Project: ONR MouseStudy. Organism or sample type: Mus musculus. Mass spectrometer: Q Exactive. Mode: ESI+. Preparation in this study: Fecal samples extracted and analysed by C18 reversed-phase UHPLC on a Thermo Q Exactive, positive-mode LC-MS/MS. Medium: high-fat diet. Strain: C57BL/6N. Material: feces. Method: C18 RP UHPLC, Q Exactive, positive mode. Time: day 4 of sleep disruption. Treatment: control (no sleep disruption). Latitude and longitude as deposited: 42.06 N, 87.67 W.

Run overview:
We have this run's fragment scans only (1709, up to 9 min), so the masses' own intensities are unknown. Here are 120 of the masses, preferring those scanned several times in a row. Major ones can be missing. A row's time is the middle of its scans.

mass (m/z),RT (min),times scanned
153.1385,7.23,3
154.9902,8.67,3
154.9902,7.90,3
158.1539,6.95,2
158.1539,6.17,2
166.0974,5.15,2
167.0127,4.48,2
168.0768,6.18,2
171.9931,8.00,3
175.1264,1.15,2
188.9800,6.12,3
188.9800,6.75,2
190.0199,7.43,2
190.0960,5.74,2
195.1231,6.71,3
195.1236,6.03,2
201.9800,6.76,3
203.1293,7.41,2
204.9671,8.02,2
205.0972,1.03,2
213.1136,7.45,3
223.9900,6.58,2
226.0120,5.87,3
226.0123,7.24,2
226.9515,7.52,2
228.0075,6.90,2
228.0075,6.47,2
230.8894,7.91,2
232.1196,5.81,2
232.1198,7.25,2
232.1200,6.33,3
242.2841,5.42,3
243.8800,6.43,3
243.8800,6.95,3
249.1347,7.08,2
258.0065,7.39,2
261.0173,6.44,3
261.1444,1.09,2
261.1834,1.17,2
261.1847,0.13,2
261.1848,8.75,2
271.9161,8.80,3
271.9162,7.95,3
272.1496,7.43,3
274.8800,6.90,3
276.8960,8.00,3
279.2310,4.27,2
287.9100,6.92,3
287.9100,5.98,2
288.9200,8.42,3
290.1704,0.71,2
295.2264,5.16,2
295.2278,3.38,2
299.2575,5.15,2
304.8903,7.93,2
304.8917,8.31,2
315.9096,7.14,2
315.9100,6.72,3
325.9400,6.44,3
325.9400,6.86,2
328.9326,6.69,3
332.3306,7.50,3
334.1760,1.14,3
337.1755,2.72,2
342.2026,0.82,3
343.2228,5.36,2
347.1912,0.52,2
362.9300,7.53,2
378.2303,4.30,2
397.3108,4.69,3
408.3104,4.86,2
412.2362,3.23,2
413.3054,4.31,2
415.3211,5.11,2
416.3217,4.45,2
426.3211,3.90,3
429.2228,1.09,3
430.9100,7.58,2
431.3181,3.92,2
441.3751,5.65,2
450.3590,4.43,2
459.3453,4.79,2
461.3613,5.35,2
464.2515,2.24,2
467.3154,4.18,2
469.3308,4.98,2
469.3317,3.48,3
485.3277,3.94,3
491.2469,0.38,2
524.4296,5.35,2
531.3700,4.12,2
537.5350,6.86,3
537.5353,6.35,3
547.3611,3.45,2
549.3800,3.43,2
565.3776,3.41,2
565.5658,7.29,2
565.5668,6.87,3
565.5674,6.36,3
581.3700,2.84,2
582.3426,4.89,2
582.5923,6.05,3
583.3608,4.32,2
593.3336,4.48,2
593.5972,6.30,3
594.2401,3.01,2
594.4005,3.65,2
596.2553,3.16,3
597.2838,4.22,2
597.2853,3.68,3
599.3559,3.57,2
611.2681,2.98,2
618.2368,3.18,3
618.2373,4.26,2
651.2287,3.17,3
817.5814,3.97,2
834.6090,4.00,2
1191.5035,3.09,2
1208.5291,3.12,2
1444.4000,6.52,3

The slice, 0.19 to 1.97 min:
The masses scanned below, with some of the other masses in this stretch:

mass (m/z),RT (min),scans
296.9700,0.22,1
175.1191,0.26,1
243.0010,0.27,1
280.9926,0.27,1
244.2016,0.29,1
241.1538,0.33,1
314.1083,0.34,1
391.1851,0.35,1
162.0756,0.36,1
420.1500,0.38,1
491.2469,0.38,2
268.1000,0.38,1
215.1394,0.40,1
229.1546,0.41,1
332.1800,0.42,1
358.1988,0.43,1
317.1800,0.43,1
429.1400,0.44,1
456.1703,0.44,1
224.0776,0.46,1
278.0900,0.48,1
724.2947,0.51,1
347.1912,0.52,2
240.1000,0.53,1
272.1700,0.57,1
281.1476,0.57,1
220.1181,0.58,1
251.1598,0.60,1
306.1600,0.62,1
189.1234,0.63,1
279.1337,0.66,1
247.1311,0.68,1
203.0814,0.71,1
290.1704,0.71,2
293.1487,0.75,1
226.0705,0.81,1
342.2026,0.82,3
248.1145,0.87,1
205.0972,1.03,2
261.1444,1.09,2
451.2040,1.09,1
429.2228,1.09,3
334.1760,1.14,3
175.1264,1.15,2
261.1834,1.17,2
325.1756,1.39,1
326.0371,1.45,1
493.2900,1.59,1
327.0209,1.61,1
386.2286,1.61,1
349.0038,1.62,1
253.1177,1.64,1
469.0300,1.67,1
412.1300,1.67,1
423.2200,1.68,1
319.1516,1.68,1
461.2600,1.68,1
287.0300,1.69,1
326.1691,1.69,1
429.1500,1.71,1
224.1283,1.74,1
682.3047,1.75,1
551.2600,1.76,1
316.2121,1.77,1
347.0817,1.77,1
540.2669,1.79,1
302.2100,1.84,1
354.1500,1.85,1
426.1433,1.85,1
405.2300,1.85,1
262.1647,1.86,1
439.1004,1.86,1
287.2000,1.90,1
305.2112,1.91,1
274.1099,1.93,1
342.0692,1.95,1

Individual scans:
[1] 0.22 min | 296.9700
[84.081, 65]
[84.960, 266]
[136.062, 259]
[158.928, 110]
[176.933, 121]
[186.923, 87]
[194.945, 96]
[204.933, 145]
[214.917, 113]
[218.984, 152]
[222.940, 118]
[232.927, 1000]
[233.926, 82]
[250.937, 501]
Likely inorganic or metal-containing ion.

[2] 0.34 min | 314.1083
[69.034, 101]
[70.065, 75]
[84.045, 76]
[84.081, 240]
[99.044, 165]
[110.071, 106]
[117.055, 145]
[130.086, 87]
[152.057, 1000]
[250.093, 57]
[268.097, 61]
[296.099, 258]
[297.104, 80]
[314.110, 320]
Mass differences fit H2O to 296.099, C6H10O5 to 152.057. Likely formula C11H15N5O6 ([M+H]+, ion C11H16N5O6+). A better scan would help confirm this.

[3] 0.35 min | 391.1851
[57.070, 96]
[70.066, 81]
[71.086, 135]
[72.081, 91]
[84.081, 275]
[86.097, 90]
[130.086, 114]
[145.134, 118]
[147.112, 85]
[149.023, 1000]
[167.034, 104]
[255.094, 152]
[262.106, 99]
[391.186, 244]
Fragments with one fitting formula: 86.097 C5H12N+, 84.081 C5H10N+, 72.081 C4H10N+, 71.086 C5H11+, 57.070 C4H9+. Formula: undetermined. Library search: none.

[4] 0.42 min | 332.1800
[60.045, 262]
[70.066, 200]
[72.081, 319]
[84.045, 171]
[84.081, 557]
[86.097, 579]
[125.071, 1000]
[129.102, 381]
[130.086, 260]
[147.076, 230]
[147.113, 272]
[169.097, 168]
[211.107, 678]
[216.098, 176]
Mass differences fit C8H13NO5 to 129.102. Tentative composition C14H26N3O6+.

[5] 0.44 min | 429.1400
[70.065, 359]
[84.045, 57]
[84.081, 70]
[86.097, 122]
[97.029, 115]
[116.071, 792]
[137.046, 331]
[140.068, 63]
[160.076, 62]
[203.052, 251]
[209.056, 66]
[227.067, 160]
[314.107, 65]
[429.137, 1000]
Fragments with one fitting formula: 116.071 C5H10NO2+, 86.097 C5H12N+, 84.081 C5H10N+, 84.045 C4H6NO+, 70.065 C4H8N+. Ranked ion formulas (unconfirmed): C20H21N4O7+, score 0.12. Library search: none.

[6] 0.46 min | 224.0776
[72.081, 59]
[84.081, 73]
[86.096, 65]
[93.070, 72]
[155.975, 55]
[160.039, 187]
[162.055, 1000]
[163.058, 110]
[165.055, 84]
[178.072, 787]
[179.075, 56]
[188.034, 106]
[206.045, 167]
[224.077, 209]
Mass differences fit CH2O2 to 178.072. Ion formula C8H10N5O3+; adduct and structure open. A better scan would help confirm this.

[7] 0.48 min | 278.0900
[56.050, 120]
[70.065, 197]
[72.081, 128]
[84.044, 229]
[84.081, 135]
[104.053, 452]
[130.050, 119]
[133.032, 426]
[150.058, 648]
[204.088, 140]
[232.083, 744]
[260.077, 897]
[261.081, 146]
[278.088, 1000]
Fragments with one fitting formula: 84.081 C5H10N+, 84.044 C4H6NO+, 72.081 C4H10N+, 70.065 C4H8N+, 56.050 C3H6N+. Ranked ion formulas (unconfirmed): C9H17N3O5P+, score 0.33. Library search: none.

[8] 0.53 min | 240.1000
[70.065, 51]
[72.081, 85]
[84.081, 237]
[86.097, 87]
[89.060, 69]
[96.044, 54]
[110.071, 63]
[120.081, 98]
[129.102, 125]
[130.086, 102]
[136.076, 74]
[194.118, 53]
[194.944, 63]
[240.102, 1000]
Fragments with one fitting formula: 120.081 C8H10N+, 89.060 C4H9O2+, 86.097 C5H12N+, 84.081 C5H10N+, 72.081 C4H10N+. Formula: undetermined. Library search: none.

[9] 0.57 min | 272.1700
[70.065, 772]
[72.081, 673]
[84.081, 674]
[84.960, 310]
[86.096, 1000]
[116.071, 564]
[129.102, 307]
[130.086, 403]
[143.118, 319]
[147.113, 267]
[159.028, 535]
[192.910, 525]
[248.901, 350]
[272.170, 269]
Fragments with one fitting formula: 116.071 C5H10NO2+, 86.096 C5H12N+, 84.081 C5H10N+, 72.081 C4H10N+, 70.065 C4H8N+. Formula: undetermined. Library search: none.

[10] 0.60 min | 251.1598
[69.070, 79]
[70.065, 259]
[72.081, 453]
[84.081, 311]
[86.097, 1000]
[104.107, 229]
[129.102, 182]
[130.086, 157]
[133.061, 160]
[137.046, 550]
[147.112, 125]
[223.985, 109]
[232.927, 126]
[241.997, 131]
Tentative composition C10H23N2O5+. Another ion of the same compound would help confirm this.

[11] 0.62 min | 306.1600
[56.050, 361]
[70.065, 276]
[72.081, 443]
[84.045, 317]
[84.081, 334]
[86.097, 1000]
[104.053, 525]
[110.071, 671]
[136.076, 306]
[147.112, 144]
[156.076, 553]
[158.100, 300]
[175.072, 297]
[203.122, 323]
Fragments with one fitting formula: 86.097 C5H12N+, 84.081 C5H10N+, 84.045 C4H6NO+, 72.081 C4H10N+, 56.050 C3H6N+. Formula: undetermined. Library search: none.

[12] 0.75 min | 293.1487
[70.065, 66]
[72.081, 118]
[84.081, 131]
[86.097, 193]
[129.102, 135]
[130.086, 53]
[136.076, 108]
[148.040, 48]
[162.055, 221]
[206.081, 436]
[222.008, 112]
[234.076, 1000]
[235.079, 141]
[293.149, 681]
Mass differences fit C3H9N to 234.076. Tentative composition C15H21N2O4+. This spectrum alone may not be enough to confirm it.

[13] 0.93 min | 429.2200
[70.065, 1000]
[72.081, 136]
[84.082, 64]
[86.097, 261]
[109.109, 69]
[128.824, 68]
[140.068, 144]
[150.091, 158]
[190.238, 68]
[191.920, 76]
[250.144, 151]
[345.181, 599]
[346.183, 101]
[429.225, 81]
Fragments with one fitting formula: 86.097 C5H12N+, 84.082 C5H10N+, 72.081 C4H10N+, 70.065 C4H8N+. Formula: undetermined. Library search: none.

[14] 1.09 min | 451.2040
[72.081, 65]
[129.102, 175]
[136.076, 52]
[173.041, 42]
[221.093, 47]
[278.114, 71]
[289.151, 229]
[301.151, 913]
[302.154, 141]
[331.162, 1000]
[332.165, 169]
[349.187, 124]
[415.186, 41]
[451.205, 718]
Mass differences fit C6H10O5 to 289.151. Fragments with one fitting formula: 72.081 C4H10N+. Ranked ion formulas (unconfirmed): C26H31N2O3S+, score 0.35. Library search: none.

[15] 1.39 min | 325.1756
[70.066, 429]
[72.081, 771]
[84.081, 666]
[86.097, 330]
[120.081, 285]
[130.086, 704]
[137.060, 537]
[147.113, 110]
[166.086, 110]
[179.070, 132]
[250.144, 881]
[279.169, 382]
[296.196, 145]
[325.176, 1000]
Fragment formulas: 250.144 C14H20NO3+, 130.086 C6H12NO2+, 72.081 C4H10N+. Likely formula C16H24N2O5 ([M+H]+, ion C16H25N2O5+).

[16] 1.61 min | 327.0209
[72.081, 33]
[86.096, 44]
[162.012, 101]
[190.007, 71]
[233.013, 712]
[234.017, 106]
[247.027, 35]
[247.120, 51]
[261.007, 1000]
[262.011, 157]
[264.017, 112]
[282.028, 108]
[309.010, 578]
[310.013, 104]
Mass differences fit H2O to 309.010. [M+H]+ of C11H10N4O4S2; best candidate, uncertain: Hirudonucleodisulfide b, CSc1c(C(O)CO)sc2nc3[nH]c(=O)[nH]c(=O)c3nc12. Class: Pteridines and derivatives.
Chance of each structure for C11H10N4O4S2 [M+H]+:
  Hirudonucleodisulfide b, CSc1c(C(O)CO)sc2nc3[nH]c(=O)[nH]c(=O)c3nc12: 57%
  none of these: 43%

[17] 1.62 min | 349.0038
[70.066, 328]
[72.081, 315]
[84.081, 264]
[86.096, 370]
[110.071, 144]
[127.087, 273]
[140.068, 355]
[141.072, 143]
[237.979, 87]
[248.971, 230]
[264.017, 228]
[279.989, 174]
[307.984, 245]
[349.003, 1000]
Appears at about the same time as scan 16, and together they fit one molecule, C11H10N4O4S2, as [M+H]+ there and [M+Na]+ here. The ion is then C11H10N4NaO4S2+.

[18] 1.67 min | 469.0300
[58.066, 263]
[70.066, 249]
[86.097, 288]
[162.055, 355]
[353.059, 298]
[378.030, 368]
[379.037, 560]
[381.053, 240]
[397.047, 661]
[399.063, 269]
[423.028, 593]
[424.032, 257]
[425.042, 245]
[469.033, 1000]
Mass differences fit CO2 to 425.042. Fragments with one fitting formula: 86.097 C5H12N+, 70.066 C4H8N+, 58.066 C3H8N+. Formula: undetermined. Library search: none.

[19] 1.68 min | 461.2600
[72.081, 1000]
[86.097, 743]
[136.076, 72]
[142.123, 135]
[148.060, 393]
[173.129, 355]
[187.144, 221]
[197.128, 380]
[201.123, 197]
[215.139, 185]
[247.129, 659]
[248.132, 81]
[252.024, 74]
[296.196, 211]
Assigned product ions: 247.129 C10H19N2O5+, 197.128 C10H17N2O2+, 173.129 C8H17N2O2+, 148.060 C5H10NO4+, 86.097 C5H12N+, 72.081 C4H10N+. Likely formula C20H36N4O8 ([M+H]+, ion C20H37N4O8+). Class: Polypeptides.
Chance of each structure for C20H36N4O8 [M+H]+:
  CC(C)CC(N)C(=O)NC(C(=O)NC(C(=O)NC(CCC(=O)O)C(=O)O)C(C)C)C(C)O (in silico): 7%
  CCC(C)C(N)C(=O)NC(C(=O)NC(C(=O)NC(CCC(=O)O)C(=O)O)C(C)C)C(C)O (in silico): 4%
  none of these: 89%

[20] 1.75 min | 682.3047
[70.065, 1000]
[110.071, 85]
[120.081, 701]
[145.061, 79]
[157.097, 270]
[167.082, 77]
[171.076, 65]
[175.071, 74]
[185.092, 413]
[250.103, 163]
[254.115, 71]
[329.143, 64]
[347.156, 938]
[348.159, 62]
Ion formula C29H44N7O12+; adduct and structure open.

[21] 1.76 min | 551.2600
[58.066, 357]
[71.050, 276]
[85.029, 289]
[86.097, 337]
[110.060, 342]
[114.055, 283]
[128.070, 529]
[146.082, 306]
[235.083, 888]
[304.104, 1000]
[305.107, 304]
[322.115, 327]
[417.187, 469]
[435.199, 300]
Fragments with one fitting formula: 146.082 C6H12NO3+, 114.055 C5H8NO2+, 86.097 C5H12N+, 85.029 C4H5O2+, 58.066 C3H8N+. Formula: undetermined. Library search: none.

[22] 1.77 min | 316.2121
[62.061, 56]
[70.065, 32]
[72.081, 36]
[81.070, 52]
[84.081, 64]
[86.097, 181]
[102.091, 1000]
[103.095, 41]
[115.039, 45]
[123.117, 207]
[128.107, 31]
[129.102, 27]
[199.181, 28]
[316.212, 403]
Peaks explained: 123.117 C9H15+, 102.091 C5H12NO+, 86.097 C5H12N+. Likely formula C16H29NO5 ([M+H]+, ion C16H30NO5+). Class: Fatty Acyls.
Chance of each structure for C16H29NO5 [M+H]+:
  COC(=O)CCC(=O)OCCN1C(C)(C)CC(O)CC1(C)C: 10%
  CC1(C)CC(OC(=O)CCCC(=O)O)CC(C)(C)N1CCO (in silico): 4%
  COC(=O)CCC(=O)OC1CC(C)(C)N(CCO)C(C)(C)C1 (in silico): 4%
  none of these: 82%

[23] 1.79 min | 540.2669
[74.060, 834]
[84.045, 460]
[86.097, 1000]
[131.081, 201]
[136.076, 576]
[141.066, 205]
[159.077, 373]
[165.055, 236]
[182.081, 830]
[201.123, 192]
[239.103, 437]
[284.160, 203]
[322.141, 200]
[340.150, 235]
Fragments with one fitting formula: 141.066 C6H9N2O2+, 86.097 C5H12N+, 84.045 C4H6NO+, 74.060 C3H8NO+. Formula: undetermined. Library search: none.

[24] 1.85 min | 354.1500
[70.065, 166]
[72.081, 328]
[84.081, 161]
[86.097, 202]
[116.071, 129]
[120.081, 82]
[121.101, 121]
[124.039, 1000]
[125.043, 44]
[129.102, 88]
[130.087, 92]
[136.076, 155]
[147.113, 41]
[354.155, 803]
Fragments with one fitting formula: 116.071 C5H10NO2+, 86.097 C5H12N+, 84.081 C5H10N+, 72.081 C4H10N+, 70.065 C4H8N+. Formula: undetermined. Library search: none.

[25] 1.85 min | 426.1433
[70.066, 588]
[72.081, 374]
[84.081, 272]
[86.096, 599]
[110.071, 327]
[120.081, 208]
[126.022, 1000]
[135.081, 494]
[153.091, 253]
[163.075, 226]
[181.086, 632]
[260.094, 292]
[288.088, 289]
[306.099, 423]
Fragments with one fitting formula: 120.081 C8H10N+, 86.096 C5H12N+, 84.081 C5H10N+, 72.081 C4H10N+, 70.066 C4H8N+. Ranked ion formulas (unconfirmed): C25H20N3O4+, score 0.21. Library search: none.

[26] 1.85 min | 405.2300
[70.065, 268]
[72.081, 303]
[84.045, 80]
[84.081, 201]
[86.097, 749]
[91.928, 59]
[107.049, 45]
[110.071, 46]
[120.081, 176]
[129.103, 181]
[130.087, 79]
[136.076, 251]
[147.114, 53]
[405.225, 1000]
Fragments with one fitting formula: 120.081 C8H10N+, 86.097 C5H12N+, 84.081 C5H10N+, 72.081 C4H10N+, 70.065 C4H8N+. Formula: undetermined. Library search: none.

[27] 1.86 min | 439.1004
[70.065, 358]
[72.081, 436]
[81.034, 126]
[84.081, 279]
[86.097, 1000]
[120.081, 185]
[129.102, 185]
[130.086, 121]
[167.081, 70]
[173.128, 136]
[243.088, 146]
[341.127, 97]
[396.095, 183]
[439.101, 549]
Mass differences fit HNCO to 396.095. Likely formula C17H19N4O8P ([M+H]+, ion C17H20N4O8P+). Class: Pteridines and derivatives.
Chance of each structure for C17H19N4O8P [M+H]+:
  Cc1cc2nc3c(O)nc(=O)nc-3n(CC(O)C(O)C3COP(=O)(O)O3)c2cc1C: 14%
  Cc1cc2nc3c(=O)[nH]c(=O)nc-3n(CC(O)C3OP(=O)(O)OCC3O)c2cc1C (in silico): 3%
  none of these: 83%

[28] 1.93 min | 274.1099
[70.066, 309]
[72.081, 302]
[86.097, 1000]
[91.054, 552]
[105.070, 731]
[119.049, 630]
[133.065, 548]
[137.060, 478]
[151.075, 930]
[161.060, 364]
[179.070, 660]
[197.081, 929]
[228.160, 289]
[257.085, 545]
Assigned ions: 197.081 C10H13O4+, 151.075 C9H11O2+, 86.097 C5H12N+. Ion formula C12H20NO4S+; adduct and structure open.

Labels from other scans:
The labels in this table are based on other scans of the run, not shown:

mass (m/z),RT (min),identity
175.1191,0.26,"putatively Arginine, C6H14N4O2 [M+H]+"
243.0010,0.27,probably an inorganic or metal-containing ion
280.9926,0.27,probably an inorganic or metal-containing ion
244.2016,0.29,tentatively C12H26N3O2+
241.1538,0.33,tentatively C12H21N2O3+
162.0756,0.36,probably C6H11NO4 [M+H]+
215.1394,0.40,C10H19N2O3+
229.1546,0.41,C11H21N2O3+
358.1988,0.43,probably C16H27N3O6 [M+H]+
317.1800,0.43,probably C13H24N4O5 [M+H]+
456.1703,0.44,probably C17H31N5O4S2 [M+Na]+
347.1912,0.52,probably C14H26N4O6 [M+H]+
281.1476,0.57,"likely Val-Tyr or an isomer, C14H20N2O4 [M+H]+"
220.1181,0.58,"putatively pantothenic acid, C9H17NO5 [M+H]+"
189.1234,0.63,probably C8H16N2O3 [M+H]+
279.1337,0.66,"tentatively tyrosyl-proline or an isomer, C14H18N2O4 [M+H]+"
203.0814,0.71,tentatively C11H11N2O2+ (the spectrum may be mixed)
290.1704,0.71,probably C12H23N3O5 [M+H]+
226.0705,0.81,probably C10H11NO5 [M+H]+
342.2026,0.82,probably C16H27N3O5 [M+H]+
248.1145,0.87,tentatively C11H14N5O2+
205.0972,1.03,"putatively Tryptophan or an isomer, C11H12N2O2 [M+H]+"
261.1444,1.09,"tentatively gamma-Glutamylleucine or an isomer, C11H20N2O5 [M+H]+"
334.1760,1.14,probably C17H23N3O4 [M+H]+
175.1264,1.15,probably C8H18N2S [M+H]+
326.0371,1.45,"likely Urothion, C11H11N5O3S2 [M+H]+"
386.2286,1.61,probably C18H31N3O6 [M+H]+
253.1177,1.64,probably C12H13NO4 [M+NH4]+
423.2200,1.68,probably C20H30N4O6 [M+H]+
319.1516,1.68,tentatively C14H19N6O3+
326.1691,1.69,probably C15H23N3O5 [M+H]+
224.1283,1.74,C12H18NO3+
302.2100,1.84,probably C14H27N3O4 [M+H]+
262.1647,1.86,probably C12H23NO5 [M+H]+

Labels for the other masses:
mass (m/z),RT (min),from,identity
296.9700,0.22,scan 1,probably an inorganic or metal-containing ion
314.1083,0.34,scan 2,probably C11H15N5O6 [M+H]+
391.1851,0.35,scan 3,unknown
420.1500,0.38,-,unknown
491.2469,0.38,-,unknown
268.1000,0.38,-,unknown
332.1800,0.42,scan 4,tentatively C14H26N3O6+
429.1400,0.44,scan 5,unknown
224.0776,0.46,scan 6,probably C8H10N5O3+
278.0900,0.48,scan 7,unknown
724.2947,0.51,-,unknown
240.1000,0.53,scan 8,unknown
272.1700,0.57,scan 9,unknown
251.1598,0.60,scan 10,tentatively C10H23N2O5+
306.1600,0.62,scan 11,unknown
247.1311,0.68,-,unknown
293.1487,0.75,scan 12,tentatively C15H21N2O4+
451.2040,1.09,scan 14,unknown
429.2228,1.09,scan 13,unknown
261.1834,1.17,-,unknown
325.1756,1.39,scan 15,probably C16H24N2O5 [M+H]+
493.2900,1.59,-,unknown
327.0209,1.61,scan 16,"tentatively Hirudonucleodisulfide b, C11H10N4O4S2 [M+H]+"
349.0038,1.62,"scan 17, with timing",probably [M+Na]+ of the molecule that gives 327.0209 (tentatively Hirudonucleodisulfide b)
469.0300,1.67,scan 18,unknown
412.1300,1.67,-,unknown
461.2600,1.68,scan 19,probably C20H36N4O8 [M+H]+
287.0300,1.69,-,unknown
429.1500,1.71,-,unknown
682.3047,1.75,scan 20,C29H44N7O12+
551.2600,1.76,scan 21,unknown
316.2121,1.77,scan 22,probably C16H29NO5 [M+H]+
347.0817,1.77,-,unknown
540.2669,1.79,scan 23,unknown
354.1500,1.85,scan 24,unknown
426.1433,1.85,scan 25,unknown
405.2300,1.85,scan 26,unknown
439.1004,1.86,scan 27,probably C17H19N4O8P [M+H]+
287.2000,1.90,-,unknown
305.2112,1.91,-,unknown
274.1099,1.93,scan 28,C12H20NO4S+
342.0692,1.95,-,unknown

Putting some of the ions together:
- At 1.61 min, 2 masses probably come from one molecule, tentatively Hirudonucleodisulfide b (C11H10N4O4S2): 327.0209 [M+H]+ and 349.0038 [M+Na]+.